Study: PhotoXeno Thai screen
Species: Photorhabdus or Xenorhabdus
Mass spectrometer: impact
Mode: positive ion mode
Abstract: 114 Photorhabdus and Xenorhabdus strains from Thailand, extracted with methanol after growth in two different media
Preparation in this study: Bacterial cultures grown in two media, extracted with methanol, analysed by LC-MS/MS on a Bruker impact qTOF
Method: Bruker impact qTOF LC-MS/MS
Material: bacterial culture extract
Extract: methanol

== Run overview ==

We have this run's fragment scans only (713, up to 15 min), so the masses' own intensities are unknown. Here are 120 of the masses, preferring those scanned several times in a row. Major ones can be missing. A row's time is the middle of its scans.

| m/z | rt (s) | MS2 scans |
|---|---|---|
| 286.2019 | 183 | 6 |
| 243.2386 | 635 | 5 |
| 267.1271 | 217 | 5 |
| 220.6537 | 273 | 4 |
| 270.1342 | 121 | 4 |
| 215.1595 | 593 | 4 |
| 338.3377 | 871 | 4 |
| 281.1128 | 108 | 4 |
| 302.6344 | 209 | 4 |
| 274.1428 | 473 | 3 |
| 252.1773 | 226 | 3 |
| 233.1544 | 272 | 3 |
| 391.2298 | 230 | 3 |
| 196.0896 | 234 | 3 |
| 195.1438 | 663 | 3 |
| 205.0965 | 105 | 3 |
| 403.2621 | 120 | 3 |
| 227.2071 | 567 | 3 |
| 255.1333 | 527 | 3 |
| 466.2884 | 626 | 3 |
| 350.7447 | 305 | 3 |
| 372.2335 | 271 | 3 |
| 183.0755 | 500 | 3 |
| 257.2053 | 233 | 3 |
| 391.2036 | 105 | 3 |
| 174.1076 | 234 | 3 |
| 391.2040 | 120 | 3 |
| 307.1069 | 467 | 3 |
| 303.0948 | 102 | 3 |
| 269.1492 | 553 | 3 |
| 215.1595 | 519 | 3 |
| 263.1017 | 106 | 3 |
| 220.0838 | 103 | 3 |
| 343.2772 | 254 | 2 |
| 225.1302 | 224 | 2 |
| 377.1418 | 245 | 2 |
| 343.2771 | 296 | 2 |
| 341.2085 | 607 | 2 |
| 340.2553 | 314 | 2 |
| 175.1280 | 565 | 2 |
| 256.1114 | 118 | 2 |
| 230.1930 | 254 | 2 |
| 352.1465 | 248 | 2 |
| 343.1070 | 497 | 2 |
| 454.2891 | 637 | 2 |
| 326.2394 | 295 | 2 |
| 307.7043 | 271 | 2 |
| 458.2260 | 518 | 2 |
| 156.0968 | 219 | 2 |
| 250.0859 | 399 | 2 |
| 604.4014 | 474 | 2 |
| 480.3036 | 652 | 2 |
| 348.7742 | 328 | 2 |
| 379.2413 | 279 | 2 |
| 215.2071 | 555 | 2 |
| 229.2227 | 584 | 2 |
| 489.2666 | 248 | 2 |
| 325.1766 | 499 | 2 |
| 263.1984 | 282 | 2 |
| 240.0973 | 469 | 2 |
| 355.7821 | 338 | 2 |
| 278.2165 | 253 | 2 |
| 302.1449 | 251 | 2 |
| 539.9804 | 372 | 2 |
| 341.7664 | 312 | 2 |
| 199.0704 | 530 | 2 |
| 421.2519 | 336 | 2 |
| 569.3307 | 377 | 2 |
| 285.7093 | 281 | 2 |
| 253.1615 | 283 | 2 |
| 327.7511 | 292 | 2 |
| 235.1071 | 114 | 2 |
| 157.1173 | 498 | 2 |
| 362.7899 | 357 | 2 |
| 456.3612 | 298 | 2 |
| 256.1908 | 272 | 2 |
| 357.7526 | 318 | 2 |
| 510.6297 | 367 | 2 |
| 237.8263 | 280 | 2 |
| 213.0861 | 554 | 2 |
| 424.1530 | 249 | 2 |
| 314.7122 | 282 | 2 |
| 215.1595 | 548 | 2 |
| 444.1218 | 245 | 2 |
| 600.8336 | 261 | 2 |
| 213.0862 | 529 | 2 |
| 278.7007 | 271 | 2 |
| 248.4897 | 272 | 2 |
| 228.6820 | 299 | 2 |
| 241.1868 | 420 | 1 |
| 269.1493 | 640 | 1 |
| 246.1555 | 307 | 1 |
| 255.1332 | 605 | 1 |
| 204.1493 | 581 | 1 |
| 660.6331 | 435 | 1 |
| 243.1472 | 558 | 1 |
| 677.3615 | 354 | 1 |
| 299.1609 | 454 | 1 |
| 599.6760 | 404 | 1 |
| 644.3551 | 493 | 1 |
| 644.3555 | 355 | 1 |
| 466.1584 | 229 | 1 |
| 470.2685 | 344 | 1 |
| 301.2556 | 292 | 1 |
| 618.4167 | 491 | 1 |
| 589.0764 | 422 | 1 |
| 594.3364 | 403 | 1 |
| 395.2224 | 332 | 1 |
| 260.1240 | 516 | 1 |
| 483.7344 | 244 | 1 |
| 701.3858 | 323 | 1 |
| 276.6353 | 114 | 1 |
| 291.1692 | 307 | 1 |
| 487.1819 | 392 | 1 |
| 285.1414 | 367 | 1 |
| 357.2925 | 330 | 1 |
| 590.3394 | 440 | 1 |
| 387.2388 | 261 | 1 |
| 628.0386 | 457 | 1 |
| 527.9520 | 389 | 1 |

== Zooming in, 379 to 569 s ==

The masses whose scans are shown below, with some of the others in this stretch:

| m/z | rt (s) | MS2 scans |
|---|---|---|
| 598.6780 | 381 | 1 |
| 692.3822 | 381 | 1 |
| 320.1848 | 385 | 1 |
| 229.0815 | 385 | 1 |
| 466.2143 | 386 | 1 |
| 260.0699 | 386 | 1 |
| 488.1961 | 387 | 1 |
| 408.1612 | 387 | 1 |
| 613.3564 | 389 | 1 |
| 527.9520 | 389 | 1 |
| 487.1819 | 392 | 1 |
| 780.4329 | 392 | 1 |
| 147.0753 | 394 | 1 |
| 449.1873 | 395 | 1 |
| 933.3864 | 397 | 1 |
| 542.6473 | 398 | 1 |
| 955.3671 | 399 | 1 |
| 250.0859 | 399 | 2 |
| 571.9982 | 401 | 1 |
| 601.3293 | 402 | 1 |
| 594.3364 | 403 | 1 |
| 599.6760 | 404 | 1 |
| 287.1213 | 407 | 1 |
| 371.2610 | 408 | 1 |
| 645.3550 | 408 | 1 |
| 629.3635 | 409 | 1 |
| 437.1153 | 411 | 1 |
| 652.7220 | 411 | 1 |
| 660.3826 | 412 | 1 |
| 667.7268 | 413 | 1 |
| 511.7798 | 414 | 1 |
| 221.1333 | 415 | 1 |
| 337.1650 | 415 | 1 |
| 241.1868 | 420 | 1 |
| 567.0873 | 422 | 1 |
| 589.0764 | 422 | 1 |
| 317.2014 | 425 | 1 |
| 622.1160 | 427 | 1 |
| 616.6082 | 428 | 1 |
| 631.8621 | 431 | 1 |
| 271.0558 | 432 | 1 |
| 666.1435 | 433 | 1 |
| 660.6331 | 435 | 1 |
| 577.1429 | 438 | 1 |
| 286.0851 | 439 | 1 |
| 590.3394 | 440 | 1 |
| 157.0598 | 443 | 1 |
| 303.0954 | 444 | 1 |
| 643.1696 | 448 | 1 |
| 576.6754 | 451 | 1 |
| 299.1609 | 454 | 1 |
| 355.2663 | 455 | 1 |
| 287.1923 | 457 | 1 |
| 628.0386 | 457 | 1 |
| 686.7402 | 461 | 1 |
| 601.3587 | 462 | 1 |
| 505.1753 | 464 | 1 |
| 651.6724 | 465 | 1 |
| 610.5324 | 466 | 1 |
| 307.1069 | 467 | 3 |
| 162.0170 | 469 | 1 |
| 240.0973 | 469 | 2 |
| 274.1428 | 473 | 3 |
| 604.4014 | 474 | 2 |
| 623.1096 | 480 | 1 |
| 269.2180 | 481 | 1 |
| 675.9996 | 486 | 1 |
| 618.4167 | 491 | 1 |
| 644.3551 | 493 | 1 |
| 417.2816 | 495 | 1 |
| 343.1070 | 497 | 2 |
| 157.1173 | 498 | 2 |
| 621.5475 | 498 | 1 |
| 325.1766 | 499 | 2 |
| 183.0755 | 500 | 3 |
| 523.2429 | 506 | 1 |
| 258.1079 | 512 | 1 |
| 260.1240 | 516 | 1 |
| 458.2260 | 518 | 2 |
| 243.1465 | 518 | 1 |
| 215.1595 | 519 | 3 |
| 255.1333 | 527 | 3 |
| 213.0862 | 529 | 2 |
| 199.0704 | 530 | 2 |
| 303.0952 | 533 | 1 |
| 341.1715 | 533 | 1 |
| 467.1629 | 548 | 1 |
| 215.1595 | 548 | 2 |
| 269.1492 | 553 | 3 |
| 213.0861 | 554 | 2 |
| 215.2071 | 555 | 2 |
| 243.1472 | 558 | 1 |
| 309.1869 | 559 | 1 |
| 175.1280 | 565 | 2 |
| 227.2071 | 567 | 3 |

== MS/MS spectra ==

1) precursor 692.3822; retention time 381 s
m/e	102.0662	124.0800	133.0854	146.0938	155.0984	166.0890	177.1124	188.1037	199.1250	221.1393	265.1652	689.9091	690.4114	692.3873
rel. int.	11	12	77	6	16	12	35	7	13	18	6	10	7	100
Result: Ion formula probably C33H58NO14+. This scan alone may not settle the call.
Assigned peaks: 692.3873 C33H58NO14+ (precursor) | 177.1124 C8H17O4+ | 146.0938 C10H12N+ | 133.0854 C6H13O3+

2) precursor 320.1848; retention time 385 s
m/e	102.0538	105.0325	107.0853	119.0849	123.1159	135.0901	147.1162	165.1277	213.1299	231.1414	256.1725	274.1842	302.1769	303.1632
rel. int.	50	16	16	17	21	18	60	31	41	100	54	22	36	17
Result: Ion C15H30NO4S+, likely [M+H]+ of C15H29NO4S; structure open.
Assigned peaks: 303.1632 C15H27O4S+ | 302.1769 C15H28NO3S+ | 274.1842 C14H28NO2S+ | 256.1725 C14H26NOS+ | 231.1414 C12H23O2S+ | 213.1299 C12H21OS+ | 165.1277 C11H17O+ | 147.1162 C11H15+ | 123.1159 C9H15+ | 119.0849 C9H11+ | 107.0853 C8H11+ | 105.0325 C7H5O+ | 102.0538 C4H8NO2+
Candidates for C15H29NO4S [M+H]+, with the chance of each: NC(CCSCCCCCCCCCCC(=O)O)C(=O)O (in silico) (0.11) | NC(CSCCCCCCCCCCCC(=O)O)C(=O)O (in silico) (0.04) | other (0.85)

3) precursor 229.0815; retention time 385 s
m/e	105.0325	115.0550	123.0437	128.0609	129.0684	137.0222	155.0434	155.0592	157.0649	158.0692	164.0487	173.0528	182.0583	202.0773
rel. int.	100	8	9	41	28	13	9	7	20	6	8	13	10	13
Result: Ion C14H13O3+, likely [M+H]+ of C14H12O3; structure open. This scan alone may not settle the call.
Assigned peaks: 157.0649 C11H9O+ | 137.0222 C7H5O3+ | 129.0684 C10H9+ | 123.0437 C7H7O2+ | 115.0550 C9H7+ | 105.0325 C7H5O+

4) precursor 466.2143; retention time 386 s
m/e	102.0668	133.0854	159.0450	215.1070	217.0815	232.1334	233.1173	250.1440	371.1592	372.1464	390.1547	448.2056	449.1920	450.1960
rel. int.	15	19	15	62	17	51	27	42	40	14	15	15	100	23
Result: Tentatively CC(=O)NC1CC(=O)OC1C(O)C(=O)NC(CC(C)C)C1Cc2cccc(O)c2C(=O)O1 or a related isomer (C22H28N2O8, [M+NH4]+).
Assigned peaks: 449.1920 C22H29N2O8+ | 448.2056 C22H30N3O7+ | 390.1547 C20H24NO7+ | 372.1464 C20H22NO6+ | 371.1592 C20H23N2O5+ | 250.1440 C14H20NO3+ | 233.1173 C14H17O3+ | 232.1334 C14H18NO2+ | 217.0815 C8H13N2O5+ | 215.1070 C14H15O2+ | 159.0450 C10H7O2+ | 133.0854 C6H13O3+
Candidates, with the chance of each: CC(=O)NC1CC(=O)OC1C(O)C(=O)NC(CC(C)C)C1Cc2cccc(O)c2C(=O)O1 as [M+NH4]+ (0.38) | CC(=O)NC(CC(N)=O)C(O)C(O)C(=O)NC(CC(C)C)C1Cc2cccc(O)c2C(=O)O1 as [M+H]+ (0.14) | other (0.48)

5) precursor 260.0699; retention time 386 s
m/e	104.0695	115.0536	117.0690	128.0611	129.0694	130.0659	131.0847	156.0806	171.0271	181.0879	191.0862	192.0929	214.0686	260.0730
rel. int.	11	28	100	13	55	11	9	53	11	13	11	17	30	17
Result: Ion formula probably C14H14NO2S+. This scan alone may not settle the call.
Assigned peaks: 260.0730 C14H14NO2S+ (precursor) | 214.0686 C13H12NS+ | 171.0271 C11H7S+ | 156.0806 C11H10N+ | 131.0847 C10H11+ | 129.0694 C10H9+ | 117.0690 C9H9+ | 115.0536 C9H7+

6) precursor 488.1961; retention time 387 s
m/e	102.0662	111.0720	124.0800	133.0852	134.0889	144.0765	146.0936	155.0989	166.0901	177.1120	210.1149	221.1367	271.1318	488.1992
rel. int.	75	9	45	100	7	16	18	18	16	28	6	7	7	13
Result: Ion C22H31N3NaO8+, likely [M+Na]+ of C22H31N3O8; structure open. Another ion of the same compound would help confirm this.
Assigned peaks: 488.1992 C22H31N3NaO8+ (precursor) | 221.1367 C10H21O5+ | 177.1120 C8H17O4+ | 146.0936 C8H13NNa+ | 133.0852 C6H13O3+ | 102.0662 C3H8N3O+

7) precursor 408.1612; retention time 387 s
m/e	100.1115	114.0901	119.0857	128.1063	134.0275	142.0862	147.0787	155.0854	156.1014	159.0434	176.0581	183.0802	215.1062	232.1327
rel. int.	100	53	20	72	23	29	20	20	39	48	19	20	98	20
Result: Ion formula probably C20H26NO8+.
Assigned peaks: 232.1327 C14H18NO2+ | 215.1062 C14H15O2+ | 183.0802 C13H11O+ | 159.0434 C10H7O2+ | 156.1014 C8H14NO2+ | 155.0854 C12H11+ | 147.0787 C10H11O+ | 142.0862 C7H12NO2+ | 128.1063 C7H14NO+ | 119.0857 C9H11+ | 114.0901 C6H12NO+ | 100.1115 C6H14N+
Candidates for C20H25NO8 [M+H]+, with the chance of each: CC(C)CC(NC(=O)C(O)C1OC(=O)CC1O)C1Cc2cccc(O)c2C(=O)O1 (in silico) (0.15) | other (0.85)

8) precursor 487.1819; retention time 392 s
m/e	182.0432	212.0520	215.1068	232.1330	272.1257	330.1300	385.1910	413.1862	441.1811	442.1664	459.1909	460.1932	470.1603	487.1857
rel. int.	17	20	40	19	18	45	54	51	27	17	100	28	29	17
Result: Likely metal adduct ion.

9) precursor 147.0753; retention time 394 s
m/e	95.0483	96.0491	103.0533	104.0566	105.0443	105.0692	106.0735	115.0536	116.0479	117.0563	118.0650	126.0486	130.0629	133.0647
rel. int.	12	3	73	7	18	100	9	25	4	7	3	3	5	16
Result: Ion C5H11N2O3+, likely [M+H]+ of C5H10N2O3; structure open. Much of the strong signal is not assigned to this ion.

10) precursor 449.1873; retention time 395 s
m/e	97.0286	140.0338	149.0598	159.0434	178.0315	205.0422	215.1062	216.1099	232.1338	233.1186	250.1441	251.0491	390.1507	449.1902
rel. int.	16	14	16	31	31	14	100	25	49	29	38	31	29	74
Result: Ion formula probably C22H29N2O8+. This scan alone may not settle the call.
Assigned peaks: 449.1902 C22H29N2O8+ (precursor) | 390.1507 C20H24NO7+ | 251.0491 C7H11N2O8+ | 250.1441 C14H20NO3+ | 232.1338 C14H18NO2+ | 215.1062 C14H15O2+ | 205.0422 C6H9N2O6+ | 178.0315 C5H8NO6+ | 159.0434 C10H7O2+ | 149.0598 C9H9O2+ | 140.0338 C6H6NO3+ | 97.0286 C5H5O2+
Candidates for C22H28N2O8 [M+H]+, with the chance of each: CC(=O)NC1CC(=O)OC1C(O)C(=O)NC(CC(C)C)C1Cc2cccc(O)c2C(=O)O1 (0.24) | other (0.76)

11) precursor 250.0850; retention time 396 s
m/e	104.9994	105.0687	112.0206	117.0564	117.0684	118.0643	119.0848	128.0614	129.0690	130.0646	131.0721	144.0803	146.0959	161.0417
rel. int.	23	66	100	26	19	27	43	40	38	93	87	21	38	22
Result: Ion formula probably C13H16NO2S+. This scan alone may not settle the call.
Assigned peaks: 161.0417 C10H9S+ | 146.0959 C10H12N+ | 144.0803 C10H10N+ | 130.0646 C9H8N+ | 129.0690 C10H9+ | 119.0848 C9H11+ | 118.0643 C8H8N+ | 117.0684 C9H9+ | 112.0206 C5H6NS+ | 105.0687 C8H9+ | 104.9994 C3H5O2S+

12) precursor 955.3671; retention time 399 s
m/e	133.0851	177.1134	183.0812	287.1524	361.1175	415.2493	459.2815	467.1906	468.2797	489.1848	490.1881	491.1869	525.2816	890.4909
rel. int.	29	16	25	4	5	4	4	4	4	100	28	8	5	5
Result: Ion C44H60N4NaO18+, likely [2M+Na]+ of C22H30N2O9; structure open. Another ion of the same compound would help confirm this.
Assigned peaks: 183.0812 C13H11O+ | 177.1134 C9H13N4+ | 133.0851 C6H13O3+

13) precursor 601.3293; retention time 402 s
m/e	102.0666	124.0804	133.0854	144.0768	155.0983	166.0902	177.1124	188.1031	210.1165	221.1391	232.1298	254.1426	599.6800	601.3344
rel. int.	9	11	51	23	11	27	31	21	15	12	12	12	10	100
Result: Tentative formulas, best first: C27H54O12P+, score 0.23.

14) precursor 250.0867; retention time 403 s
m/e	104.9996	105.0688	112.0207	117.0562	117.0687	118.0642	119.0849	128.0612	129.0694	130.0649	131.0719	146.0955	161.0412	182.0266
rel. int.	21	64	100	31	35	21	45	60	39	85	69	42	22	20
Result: Ion C13H16NO2S+, likely [M+H]+ of C13H15NO2S; structure open.
Assigned peaks: 182.0266 C8H8NO2S+ | 161.0412 C10H9S+ | 146.0955 C10H12N+ | 130.0649 C9H8N+ | 129.0694 C10H9+ | 119.0849 C9H11+ | 118.0642 C8H8N+ | 117.0687 C9H9+ | 112.0207 C5H6NS+ | 105.0688 C8H9+ | 104.9996 C3H5O2S+

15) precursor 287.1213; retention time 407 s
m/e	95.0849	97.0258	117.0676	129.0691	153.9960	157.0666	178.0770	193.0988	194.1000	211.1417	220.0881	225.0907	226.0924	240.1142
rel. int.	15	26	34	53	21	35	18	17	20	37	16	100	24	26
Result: No annotation.

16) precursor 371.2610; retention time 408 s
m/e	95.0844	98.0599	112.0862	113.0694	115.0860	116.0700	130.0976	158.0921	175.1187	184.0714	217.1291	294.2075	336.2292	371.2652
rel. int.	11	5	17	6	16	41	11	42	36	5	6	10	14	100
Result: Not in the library, but it fragments like 3-hydroxyundecanoyl arginine (CCCCCCCCC(O)CC(=O)NC(CCCNC(=N)N)C(=O)O) offset by +12.0000 = +C. (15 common, 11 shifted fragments) That gives C18H34N4O4 ([M+H]+). The formula is firmer than the structure.
Assigned peaks: 371.2652 C18H35N4O4+ (precursor) | 336.2292 C18H30N3O3+ | 294.2075 C17H28NO3+ | 217.1291 C8H17N4O3+ | 184.0714 C7H10N3O3+ | 175.1187 C6H15N4O2+ | 158.0921 C6H12N3O2+ | 130.0976 C5H12N3O+ | 116.0700 C5H10NO2+ | 115.0860 C5H11N2O+ | 113.0694 C5H9N2O+ | 112.0862 C5H10N3+ | 98.0599 C5H8NO+ | 95.0844 C7H11+

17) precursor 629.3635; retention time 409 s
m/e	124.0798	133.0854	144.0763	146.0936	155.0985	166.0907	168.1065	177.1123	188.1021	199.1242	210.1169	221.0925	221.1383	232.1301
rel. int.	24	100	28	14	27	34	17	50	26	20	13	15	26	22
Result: Tentative formulas, best first: C29H58O12P+, score 0.28.

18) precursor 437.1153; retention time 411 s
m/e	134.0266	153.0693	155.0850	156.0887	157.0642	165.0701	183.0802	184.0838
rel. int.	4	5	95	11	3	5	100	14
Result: Tentative formulas, best first: C21H22N2NaO5S+, score 0.19.

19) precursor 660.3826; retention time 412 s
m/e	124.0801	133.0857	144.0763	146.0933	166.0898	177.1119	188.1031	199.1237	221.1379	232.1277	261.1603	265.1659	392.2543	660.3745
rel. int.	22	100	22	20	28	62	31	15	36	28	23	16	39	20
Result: Ion formula probably C28H58N3O14+.
Assigned peaks: 232.1277 C9H18N3O4+ | 221.1379 C10H21O5+ | 199.1237 C13H15N2+ | 188.1031 C7H14N3O3+ | 177.1119 C8H17O4+ | 144.0763 C5H10N3O2+ | 133.0857 C6H13O3+
Candidates for C28H57N3O14 [M+H]+, with the chance of each: [N-]=[N+]=NCCOCCOCCOCCOCCOCCOCCOCCOCCOCCOCCOCCOCCOCCO (0.22) | other (0.78)

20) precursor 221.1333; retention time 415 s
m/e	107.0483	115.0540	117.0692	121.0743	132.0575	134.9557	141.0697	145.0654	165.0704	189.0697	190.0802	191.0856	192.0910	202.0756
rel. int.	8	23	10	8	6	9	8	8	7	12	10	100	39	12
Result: Tentative formulas, best first: C17H17+, score 0.33. By mass alone: 115.0540 C9H7+.

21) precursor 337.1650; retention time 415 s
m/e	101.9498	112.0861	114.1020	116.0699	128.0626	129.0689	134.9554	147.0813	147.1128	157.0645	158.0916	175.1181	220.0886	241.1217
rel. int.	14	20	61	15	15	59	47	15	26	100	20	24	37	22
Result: Tentative formulas, best first: C19H21N4O2+, score 0.12. By mass alone: 116.0699 C5H10NO2+.

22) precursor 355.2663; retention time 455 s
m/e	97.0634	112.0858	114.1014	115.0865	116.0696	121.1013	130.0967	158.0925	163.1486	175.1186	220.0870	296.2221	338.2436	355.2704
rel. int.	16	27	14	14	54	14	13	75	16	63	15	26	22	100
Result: Level 3: related to FA 18:1 amide of arginine, with -C6H12 (-84.0939 Da). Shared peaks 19, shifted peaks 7. So [M+H]+ of C18H34N4O3. Probably C6H12 fewer (shorter chain); the site is not known. The formula is firmer than the structure.
Assigned peaks: 355.2704 C18H35N4O3+ (precursor) | 338.2436 C18H32N3O3+ | 296.2221 C17H30NO3+ | 175.1186 C6H15N4O2+ | 163.1486 C12H19+ | 158.0925 C6H12N3O2+ | 130.0967 C5H12N3O+ | 121.1013 C9H13+ | 116.0696 C5H10NO2+ | 115.0865 C5H11N2O+ | 114.1014 C5H12N3+ | 112.0858 C5H10N3+

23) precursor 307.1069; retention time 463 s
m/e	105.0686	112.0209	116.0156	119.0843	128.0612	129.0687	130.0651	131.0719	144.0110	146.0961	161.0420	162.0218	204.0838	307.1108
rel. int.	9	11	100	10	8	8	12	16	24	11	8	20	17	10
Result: Tentative formulas, best first: C15H19N2O3S+, score 0.27.

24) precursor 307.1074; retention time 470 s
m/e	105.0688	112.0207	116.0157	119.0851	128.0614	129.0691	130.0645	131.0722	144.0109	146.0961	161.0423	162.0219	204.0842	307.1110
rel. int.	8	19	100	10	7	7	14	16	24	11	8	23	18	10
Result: Tentative formulas, best first: C15H19N2O3S+, score 0.09.

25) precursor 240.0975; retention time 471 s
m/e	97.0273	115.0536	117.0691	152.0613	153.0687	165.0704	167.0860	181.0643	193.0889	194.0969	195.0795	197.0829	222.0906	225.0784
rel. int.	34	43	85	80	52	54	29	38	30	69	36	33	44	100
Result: Ion formula probably C15H14NO2+.
Assigned peaks: 222.0906 C15H12NO+ | 195.0795 C14H11O+ | 194.0969 C14H12N+ | 181.0643 C13H9O+ | 167.0860 C13H11+ | 165.0704 C13H9+ | 153.0687 C12H9+ | 117.0691 C9H9+ | 115.0536 C9H7+ | 97.0273 C5H5O2+

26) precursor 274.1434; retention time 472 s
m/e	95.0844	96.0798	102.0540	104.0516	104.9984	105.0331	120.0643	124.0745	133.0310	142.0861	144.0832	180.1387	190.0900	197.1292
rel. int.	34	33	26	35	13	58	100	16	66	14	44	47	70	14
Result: Ion formula probably C16H20NO3+. This scan alone may not settle the call.
Assigned peaks: 197.1292 C15H17+ | 142.0861 C7H12NO2+ | 124.0745 C7H10NO+ | 120.0643 C4H10NO3+ | 105.0331 C7H5O+ | 102.0540 C4H8NO2+ | 96.0798 C6H10N+ | 95.0844 C7H11+

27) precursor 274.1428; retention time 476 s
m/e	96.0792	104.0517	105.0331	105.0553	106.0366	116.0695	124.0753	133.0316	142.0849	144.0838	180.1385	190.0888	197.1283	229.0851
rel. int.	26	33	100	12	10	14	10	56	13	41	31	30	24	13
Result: Ion formula probably C16H20NO3+. This scan alone may not settle the call.

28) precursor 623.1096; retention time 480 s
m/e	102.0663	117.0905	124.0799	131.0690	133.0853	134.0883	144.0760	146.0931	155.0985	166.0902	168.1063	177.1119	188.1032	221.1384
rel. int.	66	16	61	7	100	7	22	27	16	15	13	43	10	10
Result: The ion is C32H24NaO12+. This scan alone may not settle the call.

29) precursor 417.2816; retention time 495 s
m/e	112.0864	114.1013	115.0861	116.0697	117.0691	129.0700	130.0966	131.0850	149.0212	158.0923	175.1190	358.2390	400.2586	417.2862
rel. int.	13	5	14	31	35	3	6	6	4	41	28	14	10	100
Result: Level 4: C23H33N3O3 | [M+NH4]+.
Assigned peaks: 417.2862 C23H37N4O3+ (precursor) | 400.2586 C23H34N3O3+ | 358.2390 C22H32NO3+ | 175.1190 C6H15N4O2+ | 158.0923 C6H12N3O2+ | 131.0850 C10H11+ | 130.0966 C5H12N3O+ | 129.0700 C10H9+ | 117.0691 C9H9+ | 116.0697 C5H10NO2+ | 115.0861 C5H11N2O+ | 114.1013 C5H12N3+ | 112.0864 C5H10N3+

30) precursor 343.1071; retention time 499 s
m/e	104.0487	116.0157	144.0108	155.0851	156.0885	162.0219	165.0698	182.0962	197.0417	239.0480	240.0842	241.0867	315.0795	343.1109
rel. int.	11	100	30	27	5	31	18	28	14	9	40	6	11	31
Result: Ion formula probably C18H19N2O3S+.
Assigned peaks: 343.1109 C18H19N2O3S+ (precursor) | 315.0795 C16H15N2O3S+ | 240.0842 C15H14NS+ | 239.0480 C10H11N2O3S+ | 197.0417 C13H9S+ | 182.0962 C13H12N+ | 162.0219 C5H8NO3S+ | 155.0851 C12H11+ | 144.0108 C5H6NO2S+ | 116.0157 C4H6NOS+ | 104.0487 C7H6N+

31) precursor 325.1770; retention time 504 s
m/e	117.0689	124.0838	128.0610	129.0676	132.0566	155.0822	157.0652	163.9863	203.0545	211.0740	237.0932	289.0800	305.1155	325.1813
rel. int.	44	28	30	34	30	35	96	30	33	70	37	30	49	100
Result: Ion formula probably C21H25O3+.

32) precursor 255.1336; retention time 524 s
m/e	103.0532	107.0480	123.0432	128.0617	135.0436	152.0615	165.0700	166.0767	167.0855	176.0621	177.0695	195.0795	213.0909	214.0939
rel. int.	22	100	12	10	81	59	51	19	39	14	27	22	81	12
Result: Tentative formulas, best first: C17H19O2+, score 0.39.

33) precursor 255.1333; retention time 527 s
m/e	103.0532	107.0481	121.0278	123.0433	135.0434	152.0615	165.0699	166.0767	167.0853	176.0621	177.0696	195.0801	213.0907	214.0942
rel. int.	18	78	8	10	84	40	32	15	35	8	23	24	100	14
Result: Tentative formulas, best first: C17H19O2+, score 0.37.

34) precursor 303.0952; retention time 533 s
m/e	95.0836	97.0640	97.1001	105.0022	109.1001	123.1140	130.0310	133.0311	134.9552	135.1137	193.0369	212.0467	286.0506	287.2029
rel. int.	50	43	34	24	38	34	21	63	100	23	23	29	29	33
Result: By mass alone: 97.1001 C7H13+.

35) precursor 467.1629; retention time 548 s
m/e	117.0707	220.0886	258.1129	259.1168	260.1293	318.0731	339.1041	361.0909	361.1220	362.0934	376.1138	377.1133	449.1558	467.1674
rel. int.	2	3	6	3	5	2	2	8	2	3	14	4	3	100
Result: Tentative formulas, best first: C21H27N2O10+, score 0.47; C22H31N2O5S2+, score 0.14. Neutral losses: H2O to 449.1558.

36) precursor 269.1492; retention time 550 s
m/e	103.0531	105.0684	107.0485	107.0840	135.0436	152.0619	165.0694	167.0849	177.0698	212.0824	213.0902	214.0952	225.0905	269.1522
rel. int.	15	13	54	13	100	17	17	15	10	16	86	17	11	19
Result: Ion formula probably C18H21O2+. This scan alone may not settle the call.
Assigned peaks: 269.1522 C18H21O2+ (precursor) | 225.0905 C15H13O2+ | 213.0902 C14H13O2+ | 167.0849 C13H11+ | 165.0694 C13H9+ | 135.0436 C8H7O2+ | 107.0840 C8H11+ | 107.0485 C7H7O+ | 105.0684 C8H9+ | 103.0531 C8H7+

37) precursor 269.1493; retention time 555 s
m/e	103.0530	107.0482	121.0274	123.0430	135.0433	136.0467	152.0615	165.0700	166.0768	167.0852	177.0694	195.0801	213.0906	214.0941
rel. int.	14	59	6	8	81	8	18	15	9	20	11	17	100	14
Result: Ion formula probably C18H21O2+. This scan alone may not settle the call.
Assigned peaks: 213.0906 C14H13O2+ | 195.0801 C14H11O+ | 167.0852 C13H11+ | 165.0700 C13H9+ | 135.0433 C8H7O2+ | 123.0430 C7H7O2+ | 121.0274 C7H5O2+ | 107.0482 C7H7O+ | 103.0530 C8H7+

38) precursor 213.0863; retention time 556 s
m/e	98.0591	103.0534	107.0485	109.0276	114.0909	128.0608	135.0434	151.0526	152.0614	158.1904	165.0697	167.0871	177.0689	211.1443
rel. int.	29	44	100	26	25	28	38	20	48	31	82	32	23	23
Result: Possibly a dimer of the ion at 107.0485.

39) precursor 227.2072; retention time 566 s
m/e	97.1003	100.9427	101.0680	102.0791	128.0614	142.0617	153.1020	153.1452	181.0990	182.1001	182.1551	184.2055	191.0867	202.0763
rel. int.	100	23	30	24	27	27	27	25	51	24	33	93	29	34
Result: No annotation.

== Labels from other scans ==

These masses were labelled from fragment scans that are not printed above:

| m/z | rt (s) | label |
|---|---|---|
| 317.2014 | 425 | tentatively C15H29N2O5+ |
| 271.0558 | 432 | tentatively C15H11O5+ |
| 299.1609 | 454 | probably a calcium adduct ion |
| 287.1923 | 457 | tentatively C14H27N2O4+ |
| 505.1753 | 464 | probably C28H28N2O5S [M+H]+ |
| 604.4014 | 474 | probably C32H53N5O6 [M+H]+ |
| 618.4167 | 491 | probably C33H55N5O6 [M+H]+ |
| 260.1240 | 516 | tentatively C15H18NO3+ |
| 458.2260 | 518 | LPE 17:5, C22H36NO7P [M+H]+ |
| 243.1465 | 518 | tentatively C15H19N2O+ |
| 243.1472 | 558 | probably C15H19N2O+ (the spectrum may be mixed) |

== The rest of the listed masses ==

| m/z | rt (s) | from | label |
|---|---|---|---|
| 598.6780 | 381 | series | probably a PEG-type polymer or detergent, in a series 44.026 Da apart in neutral mass |
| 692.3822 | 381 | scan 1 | tentatively C33H58NO14+ |
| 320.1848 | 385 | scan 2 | probably C15H29NO4S [M+H]+ |
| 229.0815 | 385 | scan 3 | probably C14H12O3 [M+H]+ |
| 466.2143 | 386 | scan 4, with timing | tentatively CC(=O)NC1CC(=O)OC1C(O)C(=O)NC(CC(C)C)C1Cc2cccc(O)c2C(=O)O1 or an isomer, C22H28N2O8 [M+NH4]+, though it may just be [M+H]+ of the molecule that gives 488.1961 (C22H31N3O8) |
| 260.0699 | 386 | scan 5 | tentatively C14H14NO2S+ |
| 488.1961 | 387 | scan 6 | probably C22H31N3O8 [M+Na]+ |
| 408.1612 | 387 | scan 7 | tentatively C20H26NO8+ |
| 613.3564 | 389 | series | probably a PEG-type polymer or detergent, in a series 44.026 Da apart in neutral mass |
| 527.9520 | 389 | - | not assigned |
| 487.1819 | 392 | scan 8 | probably a metal adduct ion |
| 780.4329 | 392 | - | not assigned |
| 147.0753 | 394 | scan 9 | probably C5H10N2O3 [M+H]+ (the spectrum may be mixed) |
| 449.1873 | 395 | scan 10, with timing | probably [M+H-H2O]+ of the molecule that gives 955.3671 (C22H30N2O9) |
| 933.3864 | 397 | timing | probably [2M+H]+ of the molecule that gives 955.3671 (C22H30N2O9) |
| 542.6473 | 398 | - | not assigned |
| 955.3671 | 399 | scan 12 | probably C22H30N2O9 [2M+Na]+ |
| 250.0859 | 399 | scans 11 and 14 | probably C13H15NO2S [M+H]+ |
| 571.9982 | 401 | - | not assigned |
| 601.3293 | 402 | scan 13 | not assigned |
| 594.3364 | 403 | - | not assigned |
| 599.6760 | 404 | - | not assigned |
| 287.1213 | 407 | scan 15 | not assigned |
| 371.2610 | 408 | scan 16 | probably C18H34N4O4 [M+H]+ |
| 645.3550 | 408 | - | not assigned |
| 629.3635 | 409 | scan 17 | not assigned |
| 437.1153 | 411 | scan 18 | not assigned |
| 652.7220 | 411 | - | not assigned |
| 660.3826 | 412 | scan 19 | tentatively C28H58N3O14+ |
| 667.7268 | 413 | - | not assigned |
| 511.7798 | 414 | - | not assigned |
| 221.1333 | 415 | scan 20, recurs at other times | not assigned (perhaps background, or a peak's tail) |
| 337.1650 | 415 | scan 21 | not assigned |
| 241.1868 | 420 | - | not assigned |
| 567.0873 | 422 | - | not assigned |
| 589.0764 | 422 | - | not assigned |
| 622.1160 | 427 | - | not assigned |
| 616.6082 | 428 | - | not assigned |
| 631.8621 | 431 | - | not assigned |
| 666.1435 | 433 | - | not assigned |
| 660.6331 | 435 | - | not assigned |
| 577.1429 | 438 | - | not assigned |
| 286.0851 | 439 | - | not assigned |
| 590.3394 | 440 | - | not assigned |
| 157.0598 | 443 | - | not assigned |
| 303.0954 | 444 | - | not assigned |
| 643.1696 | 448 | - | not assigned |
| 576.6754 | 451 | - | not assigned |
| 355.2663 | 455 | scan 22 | probably C18H34N4O3 [M+H]+ |
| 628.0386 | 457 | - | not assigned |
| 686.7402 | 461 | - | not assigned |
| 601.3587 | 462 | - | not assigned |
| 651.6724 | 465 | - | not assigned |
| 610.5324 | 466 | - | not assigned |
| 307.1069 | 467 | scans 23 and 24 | not assigned |
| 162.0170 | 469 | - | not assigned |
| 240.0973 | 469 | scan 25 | tentatively C15H14NO2+ |
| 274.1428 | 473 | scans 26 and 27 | tentatively C16H20NO3+ |
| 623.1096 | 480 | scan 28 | probably C32H24NaO12+ |
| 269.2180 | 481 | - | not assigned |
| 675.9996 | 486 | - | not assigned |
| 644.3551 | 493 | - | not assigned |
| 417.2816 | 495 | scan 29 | probably C23H33N3O3 [M+NH4]+ |
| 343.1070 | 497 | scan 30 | tentatively C18H19N2O3S+ |
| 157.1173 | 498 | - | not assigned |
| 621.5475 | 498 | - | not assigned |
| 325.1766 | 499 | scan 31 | tentatively C21H25O3+ |
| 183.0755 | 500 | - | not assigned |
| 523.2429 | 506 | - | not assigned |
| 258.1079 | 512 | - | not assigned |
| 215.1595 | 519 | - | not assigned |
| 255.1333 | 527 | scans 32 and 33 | not assigned |
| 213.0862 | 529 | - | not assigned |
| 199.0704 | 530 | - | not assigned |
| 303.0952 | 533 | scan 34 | not assigned |
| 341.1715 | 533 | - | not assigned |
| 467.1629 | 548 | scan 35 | not assigned |
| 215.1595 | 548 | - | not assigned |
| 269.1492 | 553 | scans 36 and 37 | tentatively C18H21O2+ |
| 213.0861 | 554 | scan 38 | not assigned |
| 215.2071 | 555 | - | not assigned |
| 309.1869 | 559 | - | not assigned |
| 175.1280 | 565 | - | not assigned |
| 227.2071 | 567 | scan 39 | not assigned |

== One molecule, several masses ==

- At 399 s, 3 masses probably come from one molecule, C22H30N2O9: 955.3671 [2M+Na]+, 449.1873 [M+H-H2O]+ and 933.3864 [2M+H]+.